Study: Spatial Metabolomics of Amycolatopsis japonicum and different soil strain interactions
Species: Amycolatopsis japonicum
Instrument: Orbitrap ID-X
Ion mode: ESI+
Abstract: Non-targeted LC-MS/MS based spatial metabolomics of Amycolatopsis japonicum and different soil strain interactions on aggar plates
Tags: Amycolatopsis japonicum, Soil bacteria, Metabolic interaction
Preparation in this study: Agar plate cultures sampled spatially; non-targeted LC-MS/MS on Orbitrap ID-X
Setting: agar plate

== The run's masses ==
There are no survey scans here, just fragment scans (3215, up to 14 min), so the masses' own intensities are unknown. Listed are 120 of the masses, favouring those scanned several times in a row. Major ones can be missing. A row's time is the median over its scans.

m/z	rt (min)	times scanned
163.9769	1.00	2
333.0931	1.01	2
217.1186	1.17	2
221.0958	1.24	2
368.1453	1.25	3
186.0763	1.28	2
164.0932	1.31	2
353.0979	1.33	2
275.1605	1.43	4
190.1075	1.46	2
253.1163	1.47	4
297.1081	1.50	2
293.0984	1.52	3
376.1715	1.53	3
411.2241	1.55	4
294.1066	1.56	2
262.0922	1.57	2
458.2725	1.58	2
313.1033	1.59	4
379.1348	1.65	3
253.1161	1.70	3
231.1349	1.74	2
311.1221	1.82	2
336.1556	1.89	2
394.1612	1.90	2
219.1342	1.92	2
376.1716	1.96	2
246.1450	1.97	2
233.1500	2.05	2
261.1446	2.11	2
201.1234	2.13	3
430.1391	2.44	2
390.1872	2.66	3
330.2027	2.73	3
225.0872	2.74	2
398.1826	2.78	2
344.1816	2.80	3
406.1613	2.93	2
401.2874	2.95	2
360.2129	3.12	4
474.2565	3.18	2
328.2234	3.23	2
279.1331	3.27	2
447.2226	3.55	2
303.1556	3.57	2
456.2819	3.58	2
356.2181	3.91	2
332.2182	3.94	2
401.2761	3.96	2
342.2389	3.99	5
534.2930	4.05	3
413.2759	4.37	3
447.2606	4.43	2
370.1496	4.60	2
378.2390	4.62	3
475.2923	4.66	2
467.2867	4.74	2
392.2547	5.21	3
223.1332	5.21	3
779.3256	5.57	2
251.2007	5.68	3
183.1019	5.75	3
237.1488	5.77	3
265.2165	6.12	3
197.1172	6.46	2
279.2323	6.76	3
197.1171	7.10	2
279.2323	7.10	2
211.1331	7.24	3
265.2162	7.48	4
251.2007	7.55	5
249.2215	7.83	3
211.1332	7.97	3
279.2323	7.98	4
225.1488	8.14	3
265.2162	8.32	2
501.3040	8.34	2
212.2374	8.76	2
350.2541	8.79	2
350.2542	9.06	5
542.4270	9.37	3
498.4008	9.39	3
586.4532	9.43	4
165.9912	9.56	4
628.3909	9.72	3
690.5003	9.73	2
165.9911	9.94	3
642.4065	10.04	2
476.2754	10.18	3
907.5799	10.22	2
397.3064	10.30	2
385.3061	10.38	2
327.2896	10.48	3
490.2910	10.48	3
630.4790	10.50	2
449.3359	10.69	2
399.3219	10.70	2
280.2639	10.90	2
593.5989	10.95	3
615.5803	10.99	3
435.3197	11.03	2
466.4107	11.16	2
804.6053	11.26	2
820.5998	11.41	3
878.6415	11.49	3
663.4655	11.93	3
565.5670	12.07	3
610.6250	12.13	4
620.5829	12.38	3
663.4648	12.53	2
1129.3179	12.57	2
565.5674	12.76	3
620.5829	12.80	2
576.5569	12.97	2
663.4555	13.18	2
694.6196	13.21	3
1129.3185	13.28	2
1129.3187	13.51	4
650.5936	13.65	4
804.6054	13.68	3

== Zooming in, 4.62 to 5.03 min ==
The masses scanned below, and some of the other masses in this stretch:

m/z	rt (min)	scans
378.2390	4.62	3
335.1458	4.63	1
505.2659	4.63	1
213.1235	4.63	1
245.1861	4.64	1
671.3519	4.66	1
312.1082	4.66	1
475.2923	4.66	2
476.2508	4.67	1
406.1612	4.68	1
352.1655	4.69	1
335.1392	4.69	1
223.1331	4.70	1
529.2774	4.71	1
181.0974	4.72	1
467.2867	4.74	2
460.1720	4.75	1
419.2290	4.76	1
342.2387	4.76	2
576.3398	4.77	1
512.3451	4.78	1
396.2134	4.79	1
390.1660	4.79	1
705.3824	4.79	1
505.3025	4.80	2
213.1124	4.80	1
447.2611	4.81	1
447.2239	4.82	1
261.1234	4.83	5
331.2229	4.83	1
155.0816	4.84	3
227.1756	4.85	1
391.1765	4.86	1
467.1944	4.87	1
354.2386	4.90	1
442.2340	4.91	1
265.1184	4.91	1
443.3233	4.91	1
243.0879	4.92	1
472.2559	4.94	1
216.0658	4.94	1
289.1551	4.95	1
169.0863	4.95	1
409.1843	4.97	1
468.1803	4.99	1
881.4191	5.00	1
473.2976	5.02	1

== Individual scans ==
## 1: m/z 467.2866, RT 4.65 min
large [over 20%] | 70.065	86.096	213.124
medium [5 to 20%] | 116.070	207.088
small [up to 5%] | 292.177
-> C23H39N4O6+; most likely C23H38N4O6 as [M+H]+. No structure assigned. Estimated probability 0.97. Likely class: Polypeptides.
Peaks:
70.065 C4H8N+
86.096 C5H12N+
116.070 C5H10NO2+
207.088 C9H11N4O2+
213.124 C10H17N2O3+

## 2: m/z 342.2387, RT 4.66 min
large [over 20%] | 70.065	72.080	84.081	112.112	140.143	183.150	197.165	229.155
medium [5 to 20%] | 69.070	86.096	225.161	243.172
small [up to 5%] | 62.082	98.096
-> C17H32N3O4+; most likely C17H31N3O4 as [M+H]+. No structure assigned. Estimated probability 0.83. Likely class: Carboxylic acids and derivatives.
Peaks:
69.070 C5H9+
70.065 C4H8N+
72.080 C4H10N+
84.081 C5H10N+
86.096 C5H12N+
98.096 C6H12N+
112.112 C7H14N+
140.143 C9H18N+
183.150 C10H19N2O+
197.165 C11H21N2O+
229.155 C11H21N2O3+

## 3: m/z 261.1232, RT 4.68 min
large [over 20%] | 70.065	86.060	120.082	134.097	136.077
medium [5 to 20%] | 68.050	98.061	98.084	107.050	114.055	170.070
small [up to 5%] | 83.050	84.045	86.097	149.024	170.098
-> C14H17N2O3+; most likely C14H16N2O3 as [M+H]+. No structure assigned. Estimated probability 0.91. Likely class: Carboxylic acids and derivatives.
Peaks:
68.050 C4H6N+
70.065 C4H8N+
83.050 C5H7O+
84.045 C4H6NO+
86.060 C4H8NO+
86.097 C5H12N+
98.061 C5H8NO+
107.050 C7H7O+
114.055 C5H8NO2+
120.082 C8H10N+
136.077 C8H10NO+
149.024 C8H5O3+

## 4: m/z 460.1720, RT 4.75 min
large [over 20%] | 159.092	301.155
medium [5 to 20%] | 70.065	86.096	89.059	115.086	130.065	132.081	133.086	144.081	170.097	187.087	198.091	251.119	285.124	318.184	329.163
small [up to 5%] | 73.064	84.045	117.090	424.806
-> Tentative formulas, best first: C22H26N3O8+ 0.72. Top candidate: [M+H]+ of C22H25N3O8. Under C22H26N3O8+: peaks explained: 301.155 C17H21N2O3+, 285.124 C16H17N2O3+, 198.091 C13H12NO+, 187.087 C11H11N2O+, 170.097 C12H12N+, 159.092 C10H11N2+, 144.081 C10H10N+, 133.086 C6H13O3+, 132.081 C9H10N+, 130.065 C9H8N+, 117.090 C6H13O2+, 115.086 C5H11N2O+, 89.059 C4H9O2+, 86.096 C5H12N+, 84.045 C4H6NO+, 73.064 C4H9O+, 70.065 C4H8N+.

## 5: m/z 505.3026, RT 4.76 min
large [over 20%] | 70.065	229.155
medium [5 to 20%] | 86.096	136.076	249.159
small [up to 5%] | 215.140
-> Tentatively CCC(C)C(NC(=O)C1CCCN1C(=O)C(NC(=O)C(N)Cc1ccc(O)cc1)C(C)CC)C(=O)O or a related isomer (C26H40N4O6, [M+H]+). Estimated probability 0.53.
Peaks:
70.065 C4H8N+
86.096 C5H12N+
136.076 C8H10NO+
215.140 C10H19N2O3+
229.155 C11H21N2O3+
249.159 C14H21N2O2+

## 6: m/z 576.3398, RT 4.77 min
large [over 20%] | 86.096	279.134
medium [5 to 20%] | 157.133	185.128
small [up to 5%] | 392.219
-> C29H46N5O7+; most likely C29H45N5O7 as [M+H]+. No structure assigned. Estimated probability 0.99. Likely class: Polypeptides.
Peaks:
86.096 C5H12N+
157.133 C8H17N2O+
185.128 C9H17N2O2+
279.134 C14H19N2O4+

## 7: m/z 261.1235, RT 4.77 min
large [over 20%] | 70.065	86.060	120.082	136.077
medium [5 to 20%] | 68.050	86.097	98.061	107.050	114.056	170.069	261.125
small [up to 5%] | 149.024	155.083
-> C14H17N2O3+; most likely C14H16N2O3 as [M+H]+. No structure assigned. Estimated probability 0.94. Likely class: Carboxylic acids and derivatives.
Peaks:
68.050 C4H6N+
70.065 C4H8N+
86.060 C4H8NO+
86.097 C5H12N+
98.061 C5H8NO+
107.050 C7H7O+
114.056 C5H8NO2+
120.082 C8H10N+
149.024 C8H5O3+
261.125 C14H17N2O3+ (precursor)

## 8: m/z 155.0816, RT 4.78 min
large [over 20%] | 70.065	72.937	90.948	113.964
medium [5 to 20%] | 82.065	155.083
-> Best ion formula, uncertain: C7H11N2O2+. Much of the strong signal is not assigned to this ion.

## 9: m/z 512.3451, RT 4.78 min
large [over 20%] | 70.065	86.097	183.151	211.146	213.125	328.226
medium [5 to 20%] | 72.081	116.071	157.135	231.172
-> Best ion formula, uncertain: C25H46N5O6+. This spectrum alone may not be enough to confirm it.

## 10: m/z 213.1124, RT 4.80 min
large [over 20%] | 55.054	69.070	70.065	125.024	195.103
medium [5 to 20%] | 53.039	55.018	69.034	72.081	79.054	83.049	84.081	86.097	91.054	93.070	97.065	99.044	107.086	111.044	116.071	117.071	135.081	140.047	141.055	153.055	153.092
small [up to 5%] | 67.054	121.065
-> Small ions: 141.055 C7H9O3+, 111.044 C6H7O2+, 107.086 C8H11+, 99.044 C5H7O2+, 97.065 C6H9O+, 93.070 C7H9+, 91.054 C7H7+, 84.081 C5H10N+, 83.049 C5H7O+, 79.054 C6H7+, 72.081 C4H10N+, 70.065 C4H8N+, 69.070 C5H9+, 69.034 C4H5O+, 55.054 C4H7+, 55.018 C3H3O+, 53.039 C4H5+. Commonly read as 70.065 (proline immonium), though other structures fit.

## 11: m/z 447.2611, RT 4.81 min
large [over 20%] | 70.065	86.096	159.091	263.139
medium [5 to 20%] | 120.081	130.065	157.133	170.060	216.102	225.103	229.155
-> C23H35N4O5+; most likely C23H34N4O5 as [M+H]+. No structure assigned. Estimated probability 0.97. Likely class: Polypeptides.
Peaks:
70.065 C4H8N+
86.096 C5H12N+
120.081 C8H10N+
130.065 C9H8N+
157.133 C8H17N2O+
159.091 C10H11N2+
170.060 C11H8NO+
216.102 C13H14NO2+
229.155 C11H21N2O3+
263.139 C14H19N2O3+

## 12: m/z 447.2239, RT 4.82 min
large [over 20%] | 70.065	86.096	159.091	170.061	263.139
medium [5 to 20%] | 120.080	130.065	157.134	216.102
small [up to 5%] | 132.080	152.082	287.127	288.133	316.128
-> Best ion formula, uncertain: C22H31N4O6+. Estimated probability 0.51.
Peaks:
70.065 C4H8N+
86.096 C5H12N+
120.080 C8H10N+
130.065 C9H8N+
132.080 C9H10N+
152.082 C7H10N3O+
157.134 C8H17N2O+
159.091 C10H11N2+
170.061 C11H8NO+
216.102 C13H14NO2+
263.139 C14H19N2O3+
287.127 C17H19O4+
288.133 C15H18N3O3+
316.128 C16H18N3O4+
Possible structures for C22H30N4O6 [M+H]+ (probability):
O=C(O)C(Cc1ccccc1)NC(=O)C1CCCN1C(=O)C(CO)NC(=O)C1CCCN1 (in silico): 0.13
something else: 0.87

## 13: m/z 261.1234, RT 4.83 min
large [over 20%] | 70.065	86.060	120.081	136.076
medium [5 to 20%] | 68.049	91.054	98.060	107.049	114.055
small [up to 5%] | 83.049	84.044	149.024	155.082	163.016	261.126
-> The ion is C14H17N2O3+. Estimated probability 1.00. Likely class: Carboxylic acids and derivatives.
Peaks:
68.049 C4H6N+
70.065 C4H8N+
83.049 C5H7O+
84.044 C4H6NO+
86.060 C4H8NO+
91.054 C7H7+
98.060 C5H8NO+
107.049 C7H7O+
114.055 C5H8NO2+
120.081 C8H10N+
136.076 C8H10NO+
149.024 C8H5O3+
155.082 C7H11N2O2+
261.126 C14H17N2O3+ (precursor)

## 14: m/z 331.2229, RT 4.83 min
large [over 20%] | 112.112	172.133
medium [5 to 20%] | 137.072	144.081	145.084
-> C16H31N2O5+; most likely C16H30N2O5 as [M+H]+. No structure assigned. A better scan would help confirm this. Estimated probability 0.76.
Peaks:
112.112 C7H14N+
137.072 C7H9N2O+
144.081 C10H10N+
172.133 C9H18NO2+

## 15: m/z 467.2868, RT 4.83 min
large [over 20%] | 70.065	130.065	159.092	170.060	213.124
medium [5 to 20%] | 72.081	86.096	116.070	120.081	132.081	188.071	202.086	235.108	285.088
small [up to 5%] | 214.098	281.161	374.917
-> C23H39N4O6+; most likely C23H38N4O6 as [M+H]+. No structure assigned. Estimated probability 0.90. Likely class: Polypeptides. A better scan would help confirm this.
Peaks:
70.065 C4H8N+
72.081 C4H10N+
86.096 C5H12N+
116.070 C5H10NO2+
120.081 C8H10N+
130.065 C9H8N+
132.081 C9H10N+
159.092 C10H11N2+
170.060 C11H8NO+
188.071 C11H10NO2+
202.086 C12H12NO2+
213.124 C10H17N2O3+
235.108 C12H15N2O3+
281.161 C13H21N4O3+

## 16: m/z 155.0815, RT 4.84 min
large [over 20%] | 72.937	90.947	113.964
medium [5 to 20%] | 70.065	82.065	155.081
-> Best ion formula, uncertain: C7H11N2O2+. Much of the strong signal is not assigned to this ion.

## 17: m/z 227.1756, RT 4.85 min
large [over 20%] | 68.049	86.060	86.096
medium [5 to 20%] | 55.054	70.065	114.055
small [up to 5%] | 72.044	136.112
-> C12H23N2O2+; most likely C12H22N2O2 as [M+H]+. No structure assigned. Estimated probability 0.89. Likely class: Carboxylic acids and derivatives.
Peaks:
55.054 C4H7+
68.049 C4H6N+
70.065 C4H8N+
72.044 C3H6NO+
86.060 C4H8NO+
86.096 C5H12N+
114.055 C5H8NO2+
136.112 C9H14N+ (loss of C3H9NO2)
Possible structures for C12H22N2O2 [M+H]+ (probability):
Cyclo(L-leucyl-leucyl), CC(C)CC1NC(=O)C(CC(C)C)NC1=O: 0.48
Cyclo-(Leu-Ile), CCC(C)C1N=C(O)C(CC(C)C)N=C1O: 0.04
something else: 0.48

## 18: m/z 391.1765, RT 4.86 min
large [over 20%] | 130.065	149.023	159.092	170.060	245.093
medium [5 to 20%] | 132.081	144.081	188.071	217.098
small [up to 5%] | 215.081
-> Putatively H-trp-trp-oh (C22H22N4O3, [M+H]+): NC(Cc1c[nH]c2ccccc12)C(=O)NC(Cc1c[nH]c2ccccc12)C(=O)O. Compound class: Organic acids and derivatives / Carboxylic acids and derivatives.
Peaks:
130.065 C9H8N+ indolylmethyl (quinolinium)
132.081 C9H10N+ (piece *Cc1c[nH]c2ccccc12)
144.081 C10H10N+
149.023 C8H5O3+
159.092 C10H11N2+ tryptophan immonium
170.060 C11H8NO+
188.071 C11H10NO2+ (piece *C(Cc1c[nH]c2ccccc12)C(=O)O)
215.081 C12H11N2O2+
217.098 C12H13N2O2+
245.093 C13H13N2O3+

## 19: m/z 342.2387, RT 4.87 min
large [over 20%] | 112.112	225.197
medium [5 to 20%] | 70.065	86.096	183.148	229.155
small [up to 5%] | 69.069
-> C17H32N3O4+; most likely C17H31N3O4 as [M+H]+. No structure assigned. Estimated probability 0.78.
Peaks:
69.069 C5H9+
70.065 C4H8N+
86.096 C5H12N+
112.112 C7H14N+
225.197 C13H25N2O+
229.155 C11H21N2O3+

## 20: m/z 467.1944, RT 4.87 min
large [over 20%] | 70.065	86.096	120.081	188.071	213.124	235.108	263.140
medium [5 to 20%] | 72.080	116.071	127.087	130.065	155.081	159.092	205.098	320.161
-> Tentatively NC(CC(=O)O)C(=O)NC(Cc1ccccc1)C(=O)NC(Cc1c[nH]c2ccccc12)C(=O)O or a related isomer (C24H26N4O6, [M+H]+). Estimated probability 0.52. Likely class: Polypeptides.
Peaks:
70.065 C4H8N+
72.080 C4H10N+
86.096 C5H12N+
116.071 C5H10NO2+
120.081 C8H10N+
127.087 C6H11N2O+
130.065 C9H8N+
155.081 C7H11N2O2+
159.092 C10H11N2+
188.071 C11H10NO2+
205.098 C11H13N2O2+
213.124 C10H17N2O3+
235.108 C12H15N2O3+
263.140 C14H19N2O3+
Possible structures for C24H26N4O6 [M+H]+ (probability):
NC(CC(=O)O)C(=O)NC(Cc1ccccc1)C(=O)NC(Cc1c[nH]c2ccccc12)C(=O)O: 0.39
NC(Cc1ccccc1)C(=O)NC(CC(=O)O)C(=O)NC(Cc1c[nH]c2ccccc12)C(=O)O: 0.15
something else: 0.46

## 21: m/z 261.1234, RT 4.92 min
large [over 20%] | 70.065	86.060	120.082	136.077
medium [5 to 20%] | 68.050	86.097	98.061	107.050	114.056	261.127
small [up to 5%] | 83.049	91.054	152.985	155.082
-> C14H17N2O3+; most likely C14H16N2O3 as [M+H]+. No structure assigned. Estimated probability 0.94. Likely class: Carboxylic acids and derivatives.
Peaks:
68.050 C4H6N+
70.065 C4H8N+
83.049 C5H7O+
86.060 C4H8NO+
86.097 C5H12N+
91.054 C7H7+
98.061 C5H8NO+
107.050 C7H7O+
114.056 C5H8NO2+
120.082 C8H10N+
136.077 C8H10NO+
155.082 C7H11N2O2+

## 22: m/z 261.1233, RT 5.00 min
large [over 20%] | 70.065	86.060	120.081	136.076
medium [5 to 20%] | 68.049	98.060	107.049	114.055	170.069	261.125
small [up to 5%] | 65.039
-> The ion is C14H17N2O3+. Estimated probability 1.00. Likely class: Carboxylic acids and derivatives.
Peaks:
65.039 C5H5+
68.049 C4H6N+
70.065 C4H8N+
86.060 C4H8NO+
98.060 C5H8NO+
107.049 C7H7O+
114.055 C5H8NO2+
120.081 C8H10N+
136.076 C8H10NO+
261.125 C14H17N2O3+ (precursor)

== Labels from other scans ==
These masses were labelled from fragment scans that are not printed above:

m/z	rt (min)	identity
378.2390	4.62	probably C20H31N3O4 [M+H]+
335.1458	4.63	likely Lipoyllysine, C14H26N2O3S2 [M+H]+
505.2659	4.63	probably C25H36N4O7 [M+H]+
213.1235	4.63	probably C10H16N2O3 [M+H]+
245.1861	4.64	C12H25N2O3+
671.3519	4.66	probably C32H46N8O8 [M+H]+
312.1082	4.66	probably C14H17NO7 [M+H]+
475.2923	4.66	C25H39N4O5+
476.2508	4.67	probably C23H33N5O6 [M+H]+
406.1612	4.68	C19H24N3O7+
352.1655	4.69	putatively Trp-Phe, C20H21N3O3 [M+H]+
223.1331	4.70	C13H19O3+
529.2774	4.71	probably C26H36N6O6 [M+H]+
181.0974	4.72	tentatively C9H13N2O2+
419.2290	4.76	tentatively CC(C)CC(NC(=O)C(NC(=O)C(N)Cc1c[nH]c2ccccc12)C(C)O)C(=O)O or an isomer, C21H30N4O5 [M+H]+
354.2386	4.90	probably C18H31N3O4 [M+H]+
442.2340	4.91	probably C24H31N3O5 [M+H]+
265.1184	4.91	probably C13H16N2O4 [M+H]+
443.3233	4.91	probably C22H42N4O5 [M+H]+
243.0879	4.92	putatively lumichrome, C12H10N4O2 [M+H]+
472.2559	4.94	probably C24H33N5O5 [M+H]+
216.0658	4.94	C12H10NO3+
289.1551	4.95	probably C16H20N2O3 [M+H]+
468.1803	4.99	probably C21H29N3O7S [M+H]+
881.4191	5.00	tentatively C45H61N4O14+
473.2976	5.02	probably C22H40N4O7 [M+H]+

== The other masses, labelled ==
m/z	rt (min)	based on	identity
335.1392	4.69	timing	probably [M+H-NH3]+ of the molecule that gives 352.1655 (putatively Trp-Phe)
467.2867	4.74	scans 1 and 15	probably C23H38N4O6 [M+H]+
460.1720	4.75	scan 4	unassigned
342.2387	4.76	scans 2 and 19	probably C17H31N3O4 [M+H]+
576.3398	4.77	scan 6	probably C29H45N5O7 [M+H]+
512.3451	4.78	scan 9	tentatively C25H46N5O6+
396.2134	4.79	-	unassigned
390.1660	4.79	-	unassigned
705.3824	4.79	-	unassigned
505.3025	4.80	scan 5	tentatively CCC(C)C(NC(=O)C1CCCN1C(=O)C(NC(=O)C(N)Cc1ccc(O)cc1)C(C)CC)C(=O)O or an isomer, C26H40N4O6 [M+H]+
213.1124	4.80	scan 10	unassigned
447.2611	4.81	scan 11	probably C23H34N4O5 [M+H]+
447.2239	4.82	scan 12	tentatively C22H31N4O6+
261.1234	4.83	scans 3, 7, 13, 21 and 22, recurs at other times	probably C14H16N2O3 [M+H]+ (perhaps background, or a peak's tail)
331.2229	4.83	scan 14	probably C16H30N2O5 [M+H]+
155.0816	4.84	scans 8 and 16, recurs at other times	tentatively C7H11N2O2+ (the spectrum may be mixed) (perhaps background, or a peak's tail)
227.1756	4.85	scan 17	probably C12H22N2O2 [M+H]+
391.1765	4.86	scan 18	putatively H-trp-trp-oh, C22H22N4O3 [M+H]+
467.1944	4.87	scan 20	tentatively NC(CC(=O)O)C(=O)NC(Cc1ccccc1)C(=O)NC(Cc1c[nH]c2ccccc12)C(=O)O or an isomer, C24H26N4O6 [M+H]+
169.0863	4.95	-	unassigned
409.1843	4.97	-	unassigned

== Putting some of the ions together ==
- At 4.69 min, 2 masses probably come from one molecule, putatively Trp-Phe (C20H21N3O3): 352.1655 [M+H]+ and 335.1392 [M+H-NH3]+.